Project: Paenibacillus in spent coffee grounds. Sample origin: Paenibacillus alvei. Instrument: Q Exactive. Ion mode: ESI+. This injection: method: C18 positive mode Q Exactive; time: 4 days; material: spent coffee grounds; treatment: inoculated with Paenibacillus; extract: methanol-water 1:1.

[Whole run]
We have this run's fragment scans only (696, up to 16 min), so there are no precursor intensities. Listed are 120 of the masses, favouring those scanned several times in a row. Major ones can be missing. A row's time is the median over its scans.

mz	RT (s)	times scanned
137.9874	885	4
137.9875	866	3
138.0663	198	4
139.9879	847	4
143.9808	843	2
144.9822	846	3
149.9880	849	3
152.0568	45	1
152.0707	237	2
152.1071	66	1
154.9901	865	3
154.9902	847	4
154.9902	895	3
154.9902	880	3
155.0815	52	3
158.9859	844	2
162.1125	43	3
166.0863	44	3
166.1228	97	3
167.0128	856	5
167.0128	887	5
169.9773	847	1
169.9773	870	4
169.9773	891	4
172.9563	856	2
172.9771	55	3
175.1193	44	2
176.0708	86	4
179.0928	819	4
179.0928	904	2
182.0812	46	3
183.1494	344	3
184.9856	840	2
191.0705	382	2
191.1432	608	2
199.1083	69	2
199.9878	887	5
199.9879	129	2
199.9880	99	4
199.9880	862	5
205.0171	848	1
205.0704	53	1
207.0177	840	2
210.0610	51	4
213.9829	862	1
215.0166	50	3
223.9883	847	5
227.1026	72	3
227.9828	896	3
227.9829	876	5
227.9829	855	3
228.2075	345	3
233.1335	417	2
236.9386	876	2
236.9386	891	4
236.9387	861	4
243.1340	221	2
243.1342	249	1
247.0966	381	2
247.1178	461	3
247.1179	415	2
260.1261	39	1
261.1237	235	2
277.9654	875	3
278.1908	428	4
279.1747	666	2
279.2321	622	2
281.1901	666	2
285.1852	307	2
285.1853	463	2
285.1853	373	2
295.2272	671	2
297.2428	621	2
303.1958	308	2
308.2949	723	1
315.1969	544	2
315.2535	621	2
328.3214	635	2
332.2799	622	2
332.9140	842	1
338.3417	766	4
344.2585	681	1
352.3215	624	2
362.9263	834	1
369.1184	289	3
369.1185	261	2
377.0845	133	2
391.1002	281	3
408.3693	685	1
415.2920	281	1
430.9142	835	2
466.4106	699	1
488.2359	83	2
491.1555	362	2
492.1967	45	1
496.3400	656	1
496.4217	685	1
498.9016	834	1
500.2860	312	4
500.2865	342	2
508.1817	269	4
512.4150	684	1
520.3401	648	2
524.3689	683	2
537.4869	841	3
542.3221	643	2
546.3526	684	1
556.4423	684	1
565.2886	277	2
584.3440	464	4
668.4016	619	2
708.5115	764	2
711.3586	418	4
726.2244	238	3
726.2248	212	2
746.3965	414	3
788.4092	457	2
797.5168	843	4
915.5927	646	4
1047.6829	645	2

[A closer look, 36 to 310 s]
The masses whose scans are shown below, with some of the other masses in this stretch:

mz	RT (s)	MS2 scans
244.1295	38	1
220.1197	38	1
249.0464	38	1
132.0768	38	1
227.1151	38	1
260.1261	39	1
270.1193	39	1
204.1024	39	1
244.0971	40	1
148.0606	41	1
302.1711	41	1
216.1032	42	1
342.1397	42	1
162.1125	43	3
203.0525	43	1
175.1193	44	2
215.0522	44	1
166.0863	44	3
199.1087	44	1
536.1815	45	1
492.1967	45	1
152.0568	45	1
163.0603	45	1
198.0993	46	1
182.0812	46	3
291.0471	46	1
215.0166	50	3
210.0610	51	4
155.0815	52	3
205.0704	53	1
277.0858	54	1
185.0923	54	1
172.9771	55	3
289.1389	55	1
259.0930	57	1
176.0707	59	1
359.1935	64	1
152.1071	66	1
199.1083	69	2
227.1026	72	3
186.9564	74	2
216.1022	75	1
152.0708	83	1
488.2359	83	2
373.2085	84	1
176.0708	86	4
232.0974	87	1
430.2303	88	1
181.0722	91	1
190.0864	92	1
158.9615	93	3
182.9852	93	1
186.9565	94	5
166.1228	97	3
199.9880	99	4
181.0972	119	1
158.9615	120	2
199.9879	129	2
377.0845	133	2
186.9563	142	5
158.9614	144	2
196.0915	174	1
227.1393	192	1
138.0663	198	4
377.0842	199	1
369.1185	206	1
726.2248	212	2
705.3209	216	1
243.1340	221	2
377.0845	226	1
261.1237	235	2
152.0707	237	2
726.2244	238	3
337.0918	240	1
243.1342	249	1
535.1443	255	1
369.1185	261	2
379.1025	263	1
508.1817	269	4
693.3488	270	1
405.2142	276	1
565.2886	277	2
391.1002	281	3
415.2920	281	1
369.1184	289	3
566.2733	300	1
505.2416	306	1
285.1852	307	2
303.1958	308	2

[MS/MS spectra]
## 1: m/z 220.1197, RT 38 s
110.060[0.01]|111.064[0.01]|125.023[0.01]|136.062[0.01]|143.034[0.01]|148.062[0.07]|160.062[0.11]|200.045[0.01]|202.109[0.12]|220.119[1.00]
[M+H]+ of C10H13N5O; best candidate, uncertain: Zeatin, CC(=CCNc1nc[nH]c2ncnc1-2)CO. Class: Imidazopyrimidines.
Ranked candidates for C10H13N5O [M+H]+:
  Zeatin, CC(=CCNc1nc[nH]c2ncnc1-2)CO, p=0.69
  CC1(C)OC1CNc1ncnc2nc[nH]c12 (in silico), p=0.03
  not listed, p=0.28
Assigned peaks:
  220.119 C10H14N5O+ (precursor)
  202.109 C10H12N5+
  160.062 C7H6N5+
  148.062 C6H6N5+
  136.062 C5H6N5+
  110.060 C6H8NO+

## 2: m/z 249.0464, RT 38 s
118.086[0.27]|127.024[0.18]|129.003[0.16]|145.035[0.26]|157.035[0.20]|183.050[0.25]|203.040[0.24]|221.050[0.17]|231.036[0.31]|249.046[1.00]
Mass differences fit H2O to 231.036, CO to 221.050, CH2O2 to 203.040.

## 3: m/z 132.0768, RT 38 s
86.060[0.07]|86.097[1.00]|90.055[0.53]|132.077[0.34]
Composition C4H10N3O2+; not identified further. Some main peaks are unassigned, so the spectrum may be mixed.

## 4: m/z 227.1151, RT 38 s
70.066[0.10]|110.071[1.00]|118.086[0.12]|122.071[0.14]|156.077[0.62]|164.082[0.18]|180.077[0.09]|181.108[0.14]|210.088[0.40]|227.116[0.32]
[M+H]+ of C9H14N4O3; a weak lead is Carnosine, NCCC(=O)NC(Cc1cnc[nH]1)C(=O)O or something close to it.
Ranked candidates for C9H14N4O3 [M+H]+:
  Carnosine, NCCC(=O)NC(Cc1cnc[nH]1)C(=O)O, p=0.27
  Alanylhistidine, CC(N)C(=O)NC(Cc1cnc[nH]1)C(=O)O, p=0.07
  not listed, p=0.66
Assigned peaks:
  227.116 C9H15N4O3+ (precursor)
  210.088 C9H12N3O3+
  181.108 C8H13N4O+
  180.077 C8H10N3O2+
  164.082 C8H10N3O+
  156.077 C6H10N3O2+
  122.071 C6H8N3+
  118.086 C5H12NO2+
  110.071 C5H8N3+
  70.066 C4H8N+

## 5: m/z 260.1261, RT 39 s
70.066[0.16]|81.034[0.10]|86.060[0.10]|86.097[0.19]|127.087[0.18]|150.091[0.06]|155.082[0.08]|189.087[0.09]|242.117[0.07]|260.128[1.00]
Fragments with one fitting formula: 155.082 C7H11N2O2+, 150.091 C9H12NO+, 127.087 C6H11N2O+, 86.097 C5H12N+, 86.060 C4H8NO+, 81.034 C5H5O+, 70.066 C4H8N+.

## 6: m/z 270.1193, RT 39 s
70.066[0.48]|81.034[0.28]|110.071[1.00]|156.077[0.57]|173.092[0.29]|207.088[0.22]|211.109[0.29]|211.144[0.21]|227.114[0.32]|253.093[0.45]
Mass differences fit NH3 to 253.093, HNCO to 227.114. Fragments with one fitting formula: 173.092 C7H13N2O3+, 156.077 C6H10N3O2+, 110.071 C5H8N3+, 70.066 C4H8N+. Formula candidates: C10H16N5O4+ 0.38.

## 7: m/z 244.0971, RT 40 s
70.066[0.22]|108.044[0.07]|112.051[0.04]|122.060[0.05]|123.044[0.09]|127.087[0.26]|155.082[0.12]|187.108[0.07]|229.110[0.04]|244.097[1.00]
Ion formula probably C14H14NO3+. This scan alone may not settle the call.

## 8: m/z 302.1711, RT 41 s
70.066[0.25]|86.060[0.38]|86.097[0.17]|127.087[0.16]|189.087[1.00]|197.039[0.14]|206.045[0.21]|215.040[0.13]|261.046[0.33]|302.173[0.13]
Likely formula C13H23N3O5 ([M+H]+, ion C13H24N3O5+). Class: Carboxylic acids and derivatives. This scan alone may not settle the call.
Assigned peaks:
  302.173 C13H24N3O5+ (precursor)
  189.087 C7H13N2O4+
  127.087 C6H11N2O+
  86.097 C5H12N+
  86.060 C4H8NO+
  70.066 C4H8N+

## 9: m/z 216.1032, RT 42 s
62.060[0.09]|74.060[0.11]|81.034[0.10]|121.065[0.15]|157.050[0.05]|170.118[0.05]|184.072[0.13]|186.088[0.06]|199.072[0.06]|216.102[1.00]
Fragments with one fitting formula: 121.065 C8H9O+, 81.034 C5H5O+, 62.060 C2H8NO+.

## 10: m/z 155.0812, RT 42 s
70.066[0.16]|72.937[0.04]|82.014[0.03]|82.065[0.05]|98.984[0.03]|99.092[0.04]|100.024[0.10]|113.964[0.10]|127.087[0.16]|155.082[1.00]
[M+H]+ of C7H10N2O2; probably Cyclo-prolylglycine, O=C1NCC(=O)N2CCCC12 or a near isomer.
Assigned peaks:
  155.082 C7H11N2O2+ (precursor)
  127.087 C6H11N2O+
  99.092 C5H11N2+
  82.065 C5H8N+
  70.066 C4H8N+

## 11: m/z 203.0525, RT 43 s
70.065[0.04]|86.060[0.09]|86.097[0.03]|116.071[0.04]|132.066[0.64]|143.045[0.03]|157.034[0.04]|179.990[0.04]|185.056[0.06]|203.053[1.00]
Ion formula probably C6H12NaO6+. This ion alone may not settle the call.

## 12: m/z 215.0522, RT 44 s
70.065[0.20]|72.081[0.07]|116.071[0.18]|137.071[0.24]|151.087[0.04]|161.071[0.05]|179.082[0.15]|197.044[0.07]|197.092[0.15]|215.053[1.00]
Not annotated.

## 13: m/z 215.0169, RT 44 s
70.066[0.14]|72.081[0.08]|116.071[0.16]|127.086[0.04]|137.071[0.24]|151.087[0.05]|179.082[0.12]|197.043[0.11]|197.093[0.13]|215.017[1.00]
Likely inorganic or metal-containing ion. This scan alone may not settle the call.

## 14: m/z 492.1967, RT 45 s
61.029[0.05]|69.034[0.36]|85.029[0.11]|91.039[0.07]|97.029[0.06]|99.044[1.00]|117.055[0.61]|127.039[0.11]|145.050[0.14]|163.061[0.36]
Fragments with one fitting formula: 163.061 C6H11O5+, 145.050 C6H9O4+, 127.039 C6H7O3+, 117.055 C5H9O3+, 99.044 C5H7O2+, 97.029 C5H5O2+, 91.039 C3H7O3+, 85.029 C4H5O2+, 69.034 C4H5O+.

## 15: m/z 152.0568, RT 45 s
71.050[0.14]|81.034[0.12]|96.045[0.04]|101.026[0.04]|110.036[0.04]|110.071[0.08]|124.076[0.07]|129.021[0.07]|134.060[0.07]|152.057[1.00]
Composition C5H6N5O+; not identified further.

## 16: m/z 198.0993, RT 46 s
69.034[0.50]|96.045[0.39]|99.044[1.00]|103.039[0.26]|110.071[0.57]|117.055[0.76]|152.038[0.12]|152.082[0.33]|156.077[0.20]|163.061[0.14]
Fragments with one fitting formula: 156.077 C6H10N3O2+, 152.082 C7H10N3O+, 110.071 C5H8N3+.

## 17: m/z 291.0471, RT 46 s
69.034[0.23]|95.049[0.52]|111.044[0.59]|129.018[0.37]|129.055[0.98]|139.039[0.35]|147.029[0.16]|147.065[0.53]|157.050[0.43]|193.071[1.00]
Likely formula C7H15O10P ([M+H]+, ion C7H16O10P+).
Ranked candidates for C7H15O10P [M+H]+:
  O=C(O)C(O)CC(O)C(O)C(O)COP(=O)(O)O (in silico), p=0.15
  not listed, p=0.85
Assigned peaks:
  193.071 C7H13O6+
  157.050 C7H9O4+
  147.065 C6H11O4+
  147.029 C5H7O5+
  139.039 C7H7O3+
  129.055 C6H9O3+
  129.018 C5H5O4+
  111.044 C6H7O2+
  95.049 C6H7O+
  69.034 C4H5O+

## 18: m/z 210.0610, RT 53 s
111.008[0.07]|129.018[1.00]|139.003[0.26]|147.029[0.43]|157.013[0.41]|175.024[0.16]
Putatively Citric acid (C6H8O7, [M+NH4]+): O=C(O)CC(O)(CC(=O)O)C(=O)O.
Assigned peaks:
  175.024 C6H7O6+
  157.013 C6H5O5+
  147.029 C5H7O5+
  129.018 C5H5O4+
  111.008 C5H3O3+

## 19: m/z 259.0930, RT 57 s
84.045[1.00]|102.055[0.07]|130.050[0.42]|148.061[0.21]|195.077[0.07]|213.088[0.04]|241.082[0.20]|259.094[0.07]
[M+H-H2O]+ of C10H16N2O7; a weak lead is Glu-glu, NC(CCC(=O)O)C(=O)NC(CCC(=O)O)C(=O)O or something close to it.
Assigned peaks:
  259.094 C10H15N2O6+ (precursor)
  241.082 C10H13N2O5+
  213.088 C9H13N2O4+
  195.077 C9H11N2O3+
  148.061 C5H10NO4+
  130.050 C5H8NO3+
  102.055 C4H8NO2+
  84.045 C4H6NO+

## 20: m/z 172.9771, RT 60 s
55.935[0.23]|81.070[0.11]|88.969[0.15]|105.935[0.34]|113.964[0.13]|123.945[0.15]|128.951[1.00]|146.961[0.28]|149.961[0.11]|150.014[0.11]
Likely inorganic or metal-containing ion.

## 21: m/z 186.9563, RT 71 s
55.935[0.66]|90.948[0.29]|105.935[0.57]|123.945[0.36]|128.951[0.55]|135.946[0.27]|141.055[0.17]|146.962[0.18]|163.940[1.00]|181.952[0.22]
Likely inorganic or metal-containing ion.

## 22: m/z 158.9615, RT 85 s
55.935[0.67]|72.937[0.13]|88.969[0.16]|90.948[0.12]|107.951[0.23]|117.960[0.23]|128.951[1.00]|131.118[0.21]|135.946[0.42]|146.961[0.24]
Likely salt cluster ion.

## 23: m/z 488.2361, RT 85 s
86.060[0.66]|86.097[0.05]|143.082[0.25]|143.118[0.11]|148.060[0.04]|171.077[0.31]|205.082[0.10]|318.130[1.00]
[M+H]+ of C20H33N5O9; a weak lead is CC(C)CC(NC(=O)CN)C(=O)N1CC(O)CC1C(=O)NCC(=O)NC(CCC(=O)O)C(=O)O or something close to it.
Ranked candidates for C20H33N5O9 [M+H]+:
  CC(C)CC(NC(=O)CN)C(=O)N1CC(O)CC1C(=O)NCC(=O)NC(CCC(=O)O)C(=O)O, p=0.38
  CCC(C)C(NC(=O)CN)C(=O)N1CC(O)CC1C(=O)NCC(=O)NC(CCC(=O)O)C(=O)O (in silico), p=0.04
  not listed, p=0.58
Assigned peaks:
  318.130 C12H20N3O7+
  205.082 C7H13N2O5+
  171.077 C7H11N2O3+
  148.060 C5H10NO4+
  143.118 C7H15N2O+
  143.082 C6H11N2O2+
  86.097 C5H12N+
  86.060 C4H8NO+

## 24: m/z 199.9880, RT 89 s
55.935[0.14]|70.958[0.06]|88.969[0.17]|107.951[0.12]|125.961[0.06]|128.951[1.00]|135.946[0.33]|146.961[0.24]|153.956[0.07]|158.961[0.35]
Likely inorganic or metal-containing ion.

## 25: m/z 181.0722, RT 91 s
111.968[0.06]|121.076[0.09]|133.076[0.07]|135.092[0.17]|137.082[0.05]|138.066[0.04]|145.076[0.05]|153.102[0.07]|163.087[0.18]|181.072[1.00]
Likely formula C7H8N4O2 ([M+H]+, ion C7H9N4O2+).

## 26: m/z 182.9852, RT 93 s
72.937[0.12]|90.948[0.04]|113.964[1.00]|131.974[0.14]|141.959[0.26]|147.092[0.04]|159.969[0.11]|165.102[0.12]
Likely inorganic or metal-containing ion.

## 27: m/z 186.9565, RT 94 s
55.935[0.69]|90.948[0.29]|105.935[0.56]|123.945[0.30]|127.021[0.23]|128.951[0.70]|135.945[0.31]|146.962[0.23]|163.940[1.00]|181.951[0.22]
Likely inorganic or metal-containing ion.

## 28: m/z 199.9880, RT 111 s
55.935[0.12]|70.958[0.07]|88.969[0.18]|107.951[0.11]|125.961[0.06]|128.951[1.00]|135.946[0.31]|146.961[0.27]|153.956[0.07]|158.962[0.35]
Likely inorganic or metal-containing ion.

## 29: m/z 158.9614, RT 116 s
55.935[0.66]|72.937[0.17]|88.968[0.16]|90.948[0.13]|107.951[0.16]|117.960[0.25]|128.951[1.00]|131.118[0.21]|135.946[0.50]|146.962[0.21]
Likely salt cluster ion.

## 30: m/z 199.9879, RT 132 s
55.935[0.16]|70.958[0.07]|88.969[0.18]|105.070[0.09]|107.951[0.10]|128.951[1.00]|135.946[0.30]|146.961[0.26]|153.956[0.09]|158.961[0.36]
Likely inorganic or metal-containing ion.

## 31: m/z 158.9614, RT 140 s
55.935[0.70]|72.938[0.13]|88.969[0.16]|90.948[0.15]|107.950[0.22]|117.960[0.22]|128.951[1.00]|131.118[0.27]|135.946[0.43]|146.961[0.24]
Likely salt cluster ion.

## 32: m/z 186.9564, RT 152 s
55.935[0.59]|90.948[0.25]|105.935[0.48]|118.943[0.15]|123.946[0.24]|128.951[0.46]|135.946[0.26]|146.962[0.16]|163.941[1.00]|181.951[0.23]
Likely inorganic or metal-containing ion.

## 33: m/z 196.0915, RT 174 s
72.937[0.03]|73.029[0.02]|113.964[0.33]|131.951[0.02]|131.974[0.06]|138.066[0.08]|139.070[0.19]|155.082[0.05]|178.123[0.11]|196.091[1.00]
Reads as iron adduct ion (FeC10H20+).

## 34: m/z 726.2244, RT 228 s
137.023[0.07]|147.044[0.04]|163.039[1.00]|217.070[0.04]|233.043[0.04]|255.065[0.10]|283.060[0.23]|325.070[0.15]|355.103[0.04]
Ion formula probably C32H40NO18+.
Assigned peaks:
  355.103 C16H19O9+
  325.070 C18H13O6+
  283.060 C16H11O5+
  255.065 C15H11O4+
  217.070 C9H13O6+
  163.039 C9H7O3+
  147.044 C9H7O2+
  137.023 C7H5O3+

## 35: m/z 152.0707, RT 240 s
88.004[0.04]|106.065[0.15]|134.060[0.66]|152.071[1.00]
Likely formula C8H9NO2 ([M+H]+, ion C8H10NO2+).
Assigned peaks:
  152.071 C8H10NO2+ (precursor)
  134.060 C8H8NO+
  106.065 C7H8N+

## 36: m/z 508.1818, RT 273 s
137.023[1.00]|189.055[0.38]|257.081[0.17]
Ion formula probably C24H30NO11+. This ion alone may not settle the call.
Assigned peaks:
  257.081 C15H13O4+
  189.055 C11H9O3+
  137.023 C7H5O3+

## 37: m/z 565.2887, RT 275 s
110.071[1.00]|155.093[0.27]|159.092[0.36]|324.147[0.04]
Likely formula C28H36N8O5 ([M+H]+, ion C28H37N8O5+).
Ranked candidates for C28H36N8O5 [M+H]+:
  CC(C)CC(NC(=O)C1CCC(=O)N1)C(=O)NC(Cc1c[nH]c2ccccc12)C(=O)NC(Cc1cnc[nH]1)C(N)=O (in silico), p=0.06
  CCC(C)C(NC(=O)C1CCC(=O)N1)C(=O)NC(Cc1c[nH]c2ccccc12)C(=O)NC(Cc1cnc[nH]1)C(N)=O (in silico), p=0.06
  not listed, p=0.88
Assigned peaks:
  324.147 C17H18N5O2+
  159.092 C10H11N2+
  155.093 C6H11N4O+
  110.071 C5H8N3+

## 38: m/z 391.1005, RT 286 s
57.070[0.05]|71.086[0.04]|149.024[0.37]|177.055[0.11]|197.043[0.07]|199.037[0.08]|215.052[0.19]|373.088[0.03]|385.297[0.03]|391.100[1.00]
[M+Na]+ of C17H20O9. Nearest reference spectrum 3-O-Feruloylquinic acid, COc1cc(C=CC(=O)OC2CC(O)(C(=O)O)CC(O)C2O)ccc1O; the fit is partial, so an isomer is as likely.
Assigned peaks:
  391.100 C17H20NaO9+ (precursor)
  215.052 C7H12NaO6+
  199.037 C10H8NaO3+
  197.043 C7H10NaO5+
  177.055 C10H9O3+
  149.024 C8H5O3+
  71.086 C5H11+
  57.070 C4H9+

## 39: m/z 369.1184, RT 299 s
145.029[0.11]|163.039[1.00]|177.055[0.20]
Composition C17H21O9+; not identified further.
Assigned peaks:
  177.055 C10H9O3+
  163.039 C9H7O3+
  145.029 C9H5O2+

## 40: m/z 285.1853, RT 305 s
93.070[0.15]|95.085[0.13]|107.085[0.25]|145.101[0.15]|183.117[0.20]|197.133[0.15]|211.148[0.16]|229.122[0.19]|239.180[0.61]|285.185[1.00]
Composition C19H25O2+; not identified further.
Assigned peaks:
  285.185 C19H25O2+ (precursor)
  239.180 C18H23+
  229.122 C15H17O2+
  211.148 C16H19+
  197.133 C15H17+
  183.117 C14H15+
  145.101 C11H13+
  107.085 C8H11+
  95.085 C7H11+
  93.070 C7H9+

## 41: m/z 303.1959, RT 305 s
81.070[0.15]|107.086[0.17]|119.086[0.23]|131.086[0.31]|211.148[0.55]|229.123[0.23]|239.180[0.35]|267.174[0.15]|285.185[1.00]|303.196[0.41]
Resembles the [M+H]+ spectrum of parthenolide (C=C1C(=O)OC2C1CCC(C)=CCCC1(C)OC21, m/z 249.1485); the precursor differs by +C4H6. 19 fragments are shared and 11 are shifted. Likely C19H26O3, observed as [M+H]+. Treat the relationship as a lead only.
Assigned peaks:
  303.196 C19H27O3+ (precursor)
  285.185 C19H25O2+
  267.174 C19H23O+
  239.180 C18H23+
  229.123 C15H17O2+
  211.148 C16H19+
  131.086 C10H11+
  119.086 C9H11+
  107.086 C8H11+
  81.070 C6H9+

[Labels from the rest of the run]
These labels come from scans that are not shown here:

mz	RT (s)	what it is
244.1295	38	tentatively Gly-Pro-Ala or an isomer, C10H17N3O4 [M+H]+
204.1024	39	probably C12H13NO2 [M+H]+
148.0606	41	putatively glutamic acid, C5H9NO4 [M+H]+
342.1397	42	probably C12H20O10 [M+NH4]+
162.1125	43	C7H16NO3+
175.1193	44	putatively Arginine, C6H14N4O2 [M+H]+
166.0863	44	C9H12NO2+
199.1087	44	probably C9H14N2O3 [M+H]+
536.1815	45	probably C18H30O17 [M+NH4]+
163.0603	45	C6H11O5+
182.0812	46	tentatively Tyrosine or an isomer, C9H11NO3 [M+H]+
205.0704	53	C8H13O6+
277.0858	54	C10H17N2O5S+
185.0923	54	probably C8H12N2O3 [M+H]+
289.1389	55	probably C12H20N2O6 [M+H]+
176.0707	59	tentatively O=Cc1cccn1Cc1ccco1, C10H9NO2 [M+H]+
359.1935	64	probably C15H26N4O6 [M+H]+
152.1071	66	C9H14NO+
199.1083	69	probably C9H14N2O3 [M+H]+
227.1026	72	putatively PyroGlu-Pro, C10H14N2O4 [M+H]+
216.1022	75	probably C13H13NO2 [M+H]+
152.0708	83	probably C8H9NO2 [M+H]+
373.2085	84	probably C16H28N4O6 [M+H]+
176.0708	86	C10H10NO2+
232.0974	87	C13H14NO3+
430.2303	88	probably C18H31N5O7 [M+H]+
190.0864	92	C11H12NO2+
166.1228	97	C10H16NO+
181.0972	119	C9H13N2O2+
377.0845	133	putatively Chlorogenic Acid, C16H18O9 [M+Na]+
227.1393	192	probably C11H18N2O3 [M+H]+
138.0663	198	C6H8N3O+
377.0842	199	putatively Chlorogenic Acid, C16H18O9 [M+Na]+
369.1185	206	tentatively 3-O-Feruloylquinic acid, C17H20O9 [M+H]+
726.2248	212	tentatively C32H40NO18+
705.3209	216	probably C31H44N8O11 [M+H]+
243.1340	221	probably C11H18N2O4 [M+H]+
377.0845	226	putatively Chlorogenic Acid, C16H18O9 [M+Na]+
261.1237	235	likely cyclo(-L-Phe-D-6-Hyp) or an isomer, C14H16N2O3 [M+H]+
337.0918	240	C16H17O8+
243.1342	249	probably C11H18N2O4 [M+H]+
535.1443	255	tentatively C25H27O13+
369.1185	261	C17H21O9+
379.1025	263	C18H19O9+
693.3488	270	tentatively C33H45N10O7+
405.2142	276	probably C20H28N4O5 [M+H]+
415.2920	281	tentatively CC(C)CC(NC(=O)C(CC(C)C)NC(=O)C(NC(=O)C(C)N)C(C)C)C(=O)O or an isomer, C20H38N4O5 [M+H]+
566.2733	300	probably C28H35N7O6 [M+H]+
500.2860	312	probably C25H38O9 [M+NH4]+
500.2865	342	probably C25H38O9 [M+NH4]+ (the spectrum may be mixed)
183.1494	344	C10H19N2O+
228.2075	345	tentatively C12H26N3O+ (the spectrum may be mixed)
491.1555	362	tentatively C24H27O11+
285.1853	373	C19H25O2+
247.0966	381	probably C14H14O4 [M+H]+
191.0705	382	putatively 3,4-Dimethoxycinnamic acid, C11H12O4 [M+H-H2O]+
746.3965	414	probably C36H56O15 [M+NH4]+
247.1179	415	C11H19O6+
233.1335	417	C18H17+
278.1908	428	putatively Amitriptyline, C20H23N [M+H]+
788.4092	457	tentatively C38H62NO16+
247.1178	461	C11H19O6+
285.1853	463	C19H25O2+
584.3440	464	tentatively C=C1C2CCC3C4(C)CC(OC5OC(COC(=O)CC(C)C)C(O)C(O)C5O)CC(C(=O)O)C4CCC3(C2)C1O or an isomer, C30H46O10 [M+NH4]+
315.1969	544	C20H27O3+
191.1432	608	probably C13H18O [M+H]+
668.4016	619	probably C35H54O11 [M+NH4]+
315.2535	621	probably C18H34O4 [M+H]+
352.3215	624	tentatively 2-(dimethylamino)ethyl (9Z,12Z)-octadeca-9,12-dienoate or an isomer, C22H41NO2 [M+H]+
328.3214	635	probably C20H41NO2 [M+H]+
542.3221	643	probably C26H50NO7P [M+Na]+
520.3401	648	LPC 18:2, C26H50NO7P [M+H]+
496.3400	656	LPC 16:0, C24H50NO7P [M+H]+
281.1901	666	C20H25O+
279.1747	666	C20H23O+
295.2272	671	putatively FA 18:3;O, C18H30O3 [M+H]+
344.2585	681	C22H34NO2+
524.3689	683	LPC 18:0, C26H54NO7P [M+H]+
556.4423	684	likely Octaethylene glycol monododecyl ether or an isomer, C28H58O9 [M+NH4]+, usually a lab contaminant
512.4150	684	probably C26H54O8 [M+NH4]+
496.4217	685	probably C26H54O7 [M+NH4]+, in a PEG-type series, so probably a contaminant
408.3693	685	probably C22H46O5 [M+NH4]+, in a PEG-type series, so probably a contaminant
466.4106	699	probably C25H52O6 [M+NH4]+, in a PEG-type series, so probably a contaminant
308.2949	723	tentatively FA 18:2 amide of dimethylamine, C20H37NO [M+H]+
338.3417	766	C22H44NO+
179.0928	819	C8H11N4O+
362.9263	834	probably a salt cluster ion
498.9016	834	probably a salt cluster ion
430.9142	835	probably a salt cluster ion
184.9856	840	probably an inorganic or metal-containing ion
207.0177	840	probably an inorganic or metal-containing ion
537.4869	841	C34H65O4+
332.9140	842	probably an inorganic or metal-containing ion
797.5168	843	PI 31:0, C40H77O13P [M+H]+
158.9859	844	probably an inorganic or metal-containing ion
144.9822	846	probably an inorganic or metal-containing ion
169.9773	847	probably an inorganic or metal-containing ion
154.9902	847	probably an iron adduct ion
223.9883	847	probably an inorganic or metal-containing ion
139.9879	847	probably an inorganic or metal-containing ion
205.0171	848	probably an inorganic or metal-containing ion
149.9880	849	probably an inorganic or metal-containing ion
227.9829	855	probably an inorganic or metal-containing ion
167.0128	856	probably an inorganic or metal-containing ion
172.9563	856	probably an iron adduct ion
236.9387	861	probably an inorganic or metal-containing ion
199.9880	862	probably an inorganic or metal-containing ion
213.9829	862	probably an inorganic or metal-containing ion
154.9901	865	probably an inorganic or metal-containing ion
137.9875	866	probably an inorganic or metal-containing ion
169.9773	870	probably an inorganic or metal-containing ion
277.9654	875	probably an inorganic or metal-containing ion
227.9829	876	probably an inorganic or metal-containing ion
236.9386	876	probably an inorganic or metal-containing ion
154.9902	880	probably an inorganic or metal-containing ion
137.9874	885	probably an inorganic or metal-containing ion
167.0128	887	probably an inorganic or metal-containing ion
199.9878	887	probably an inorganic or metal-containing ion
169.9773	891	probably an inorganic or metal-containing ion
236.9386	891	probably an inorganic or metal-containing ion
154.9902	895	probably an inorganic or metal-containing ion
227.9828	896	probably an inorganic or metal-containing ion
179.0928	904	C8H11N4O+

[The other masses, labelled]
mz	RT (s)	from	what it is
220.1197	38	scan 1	tentatively Zeatin, C10H13N5O [M+H]+
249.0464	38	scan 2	no label
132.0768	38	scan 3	probably C4H10N3O2+ (the spectrum may be mixed)
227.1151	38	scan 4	tentatively Carnosine or an isomer, C9H14N4O3 [M+H]+
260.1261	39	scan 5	no label
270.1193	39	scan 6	no label
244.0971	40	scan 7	tentatively C14H14NO3+
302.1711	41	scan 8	probably C13H23N3O5 [M+H]+
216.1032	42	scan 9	no label
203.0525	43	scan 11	tentatively C6H12NaO6+
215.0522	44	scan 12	no label
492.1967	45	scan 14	no label
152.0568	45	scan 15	probably C5H6N5O+
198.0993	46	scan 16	no label
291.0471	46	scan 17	probably C7H15O10P [M+H]+
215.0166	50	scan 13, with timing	probably [M+Na]+ of the molecule that gives 210.0610 (putatively Citric acid)
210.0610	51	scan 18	putatively Citric acid, C6H8O7 [M+NH4]+
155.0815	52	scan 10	likely Cyclo-prolylglycine or an isomer, C7H10N2O2 [M+H]+
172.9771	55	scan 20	probably an inorganic or metal-containing ion
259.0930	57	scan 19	tentatively Glu-glu or an isomer, C10H16N2O7 [M+H-H2O]+
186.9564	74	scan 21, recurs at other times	probably an inorganic or metal-containing ion (perhaps background, or a peak's tail)
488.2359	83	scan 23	tentatively CC(C)CC(NC(=O)CN)C(=O)N1CC(O)CC1C(=O)NCC(=O)NC(CCC(=O)O)C(=O)O or an isomer, C20H33N5O9 [M+H]+
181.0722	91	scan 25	probably C7H8N4O2 [M+H]+
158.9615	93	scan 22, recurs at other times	probably a salt cluster ion (perhaps background, or a peak's tail)
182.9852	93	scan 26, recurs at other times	probably an inorganic or metal-containing ion (perhaps background, or a peak's tail)
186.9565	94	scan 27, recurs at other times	probably an inorganic or metal-containing ion (perhaps background, or a peak's tail)
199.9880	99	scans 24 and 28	probably an inorganic or metal-containing ion
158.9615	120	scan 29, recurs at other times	probably a salt cluster ion (perhaps background, or a peak's tail)
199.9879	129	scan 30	probably an inorganic or metal-containing ion
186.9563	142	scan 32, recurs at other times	probably an inorganic or metal-containing ion (perhaps background, or a peak's tail)
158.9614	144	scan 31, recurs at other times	probably a salt cluster ion (perhaps background, or a peak's tail)
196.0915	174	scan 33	probably an iron adduct ion
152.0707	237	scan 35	probably C8H9NO2 [M+H]+
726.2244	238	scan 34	tentatively C32H40NO18+
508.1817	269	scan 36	tentatively C24H30NO11+
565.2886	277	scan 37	probably C28H36N8O5 [M+H]+
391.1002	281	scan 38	tentatively 3-O-Feruloylquinic acid or an isomer, C17H20O9 [M+Na]+
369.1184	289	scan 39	C17H21O9+
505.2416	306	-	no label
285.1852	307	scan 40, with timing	probably [M+H-H2O]+ of the molecule that gives 303.1958 (C19H26O3)
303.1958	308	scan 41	probably C19H26O3 [M+H]+
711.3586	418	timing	probably [M+H-H2O]+ of the molecule that gives 746.3965 (C36H56O15)
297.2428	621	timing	probably [M+H-H2O]+ of the molecule that gives 315.2535 (C18H34O4)
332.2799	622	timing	probably [M+NH4]+ of the molecule that gives 315.2535 (C18H34O4)
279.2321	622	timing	probably [M+H-2H2O]+ of the molecule that gives 315.2535 (C18H34O4)
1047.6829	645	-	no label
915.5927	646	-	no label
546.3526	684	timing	probably [M+Na]+ of the molecule that gives 524.3689 (LPC 18:0)
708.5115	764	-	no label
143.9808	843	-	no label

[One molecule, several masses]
- At 51 s, 2 masses probably come from one molecule, putatively Citric acid (C6H8O7): 210.0610 [M+NH4]+ and 215.0166 [M+Na]+.
- At 308 s, 2 masses probably come from one molecule, C19H26O3: 303.1958 [M+H]+ and 285.1852 [M+H-H2O]+.
- At 414 s, 2 masses probably come from one molecule, C36H56O15: 746.3965 [M+NH4]+ and 711.3586 [M+H-H2O]+.
- At 621 s, 4 masses probably come from one molecule, C18H34O4: 315.2535 [M+H]+, 332.2799 [M+NH4]+, 297.2428 [M+H-H2O]+ and 279.2321 [M+H-2H2O]+.
- At 683 s, 2 masses probably come from one molecule, LPC 18:0 (C26H54NO7P): 524.3689 [M+H]+ and 546.3526 [M+Na]+.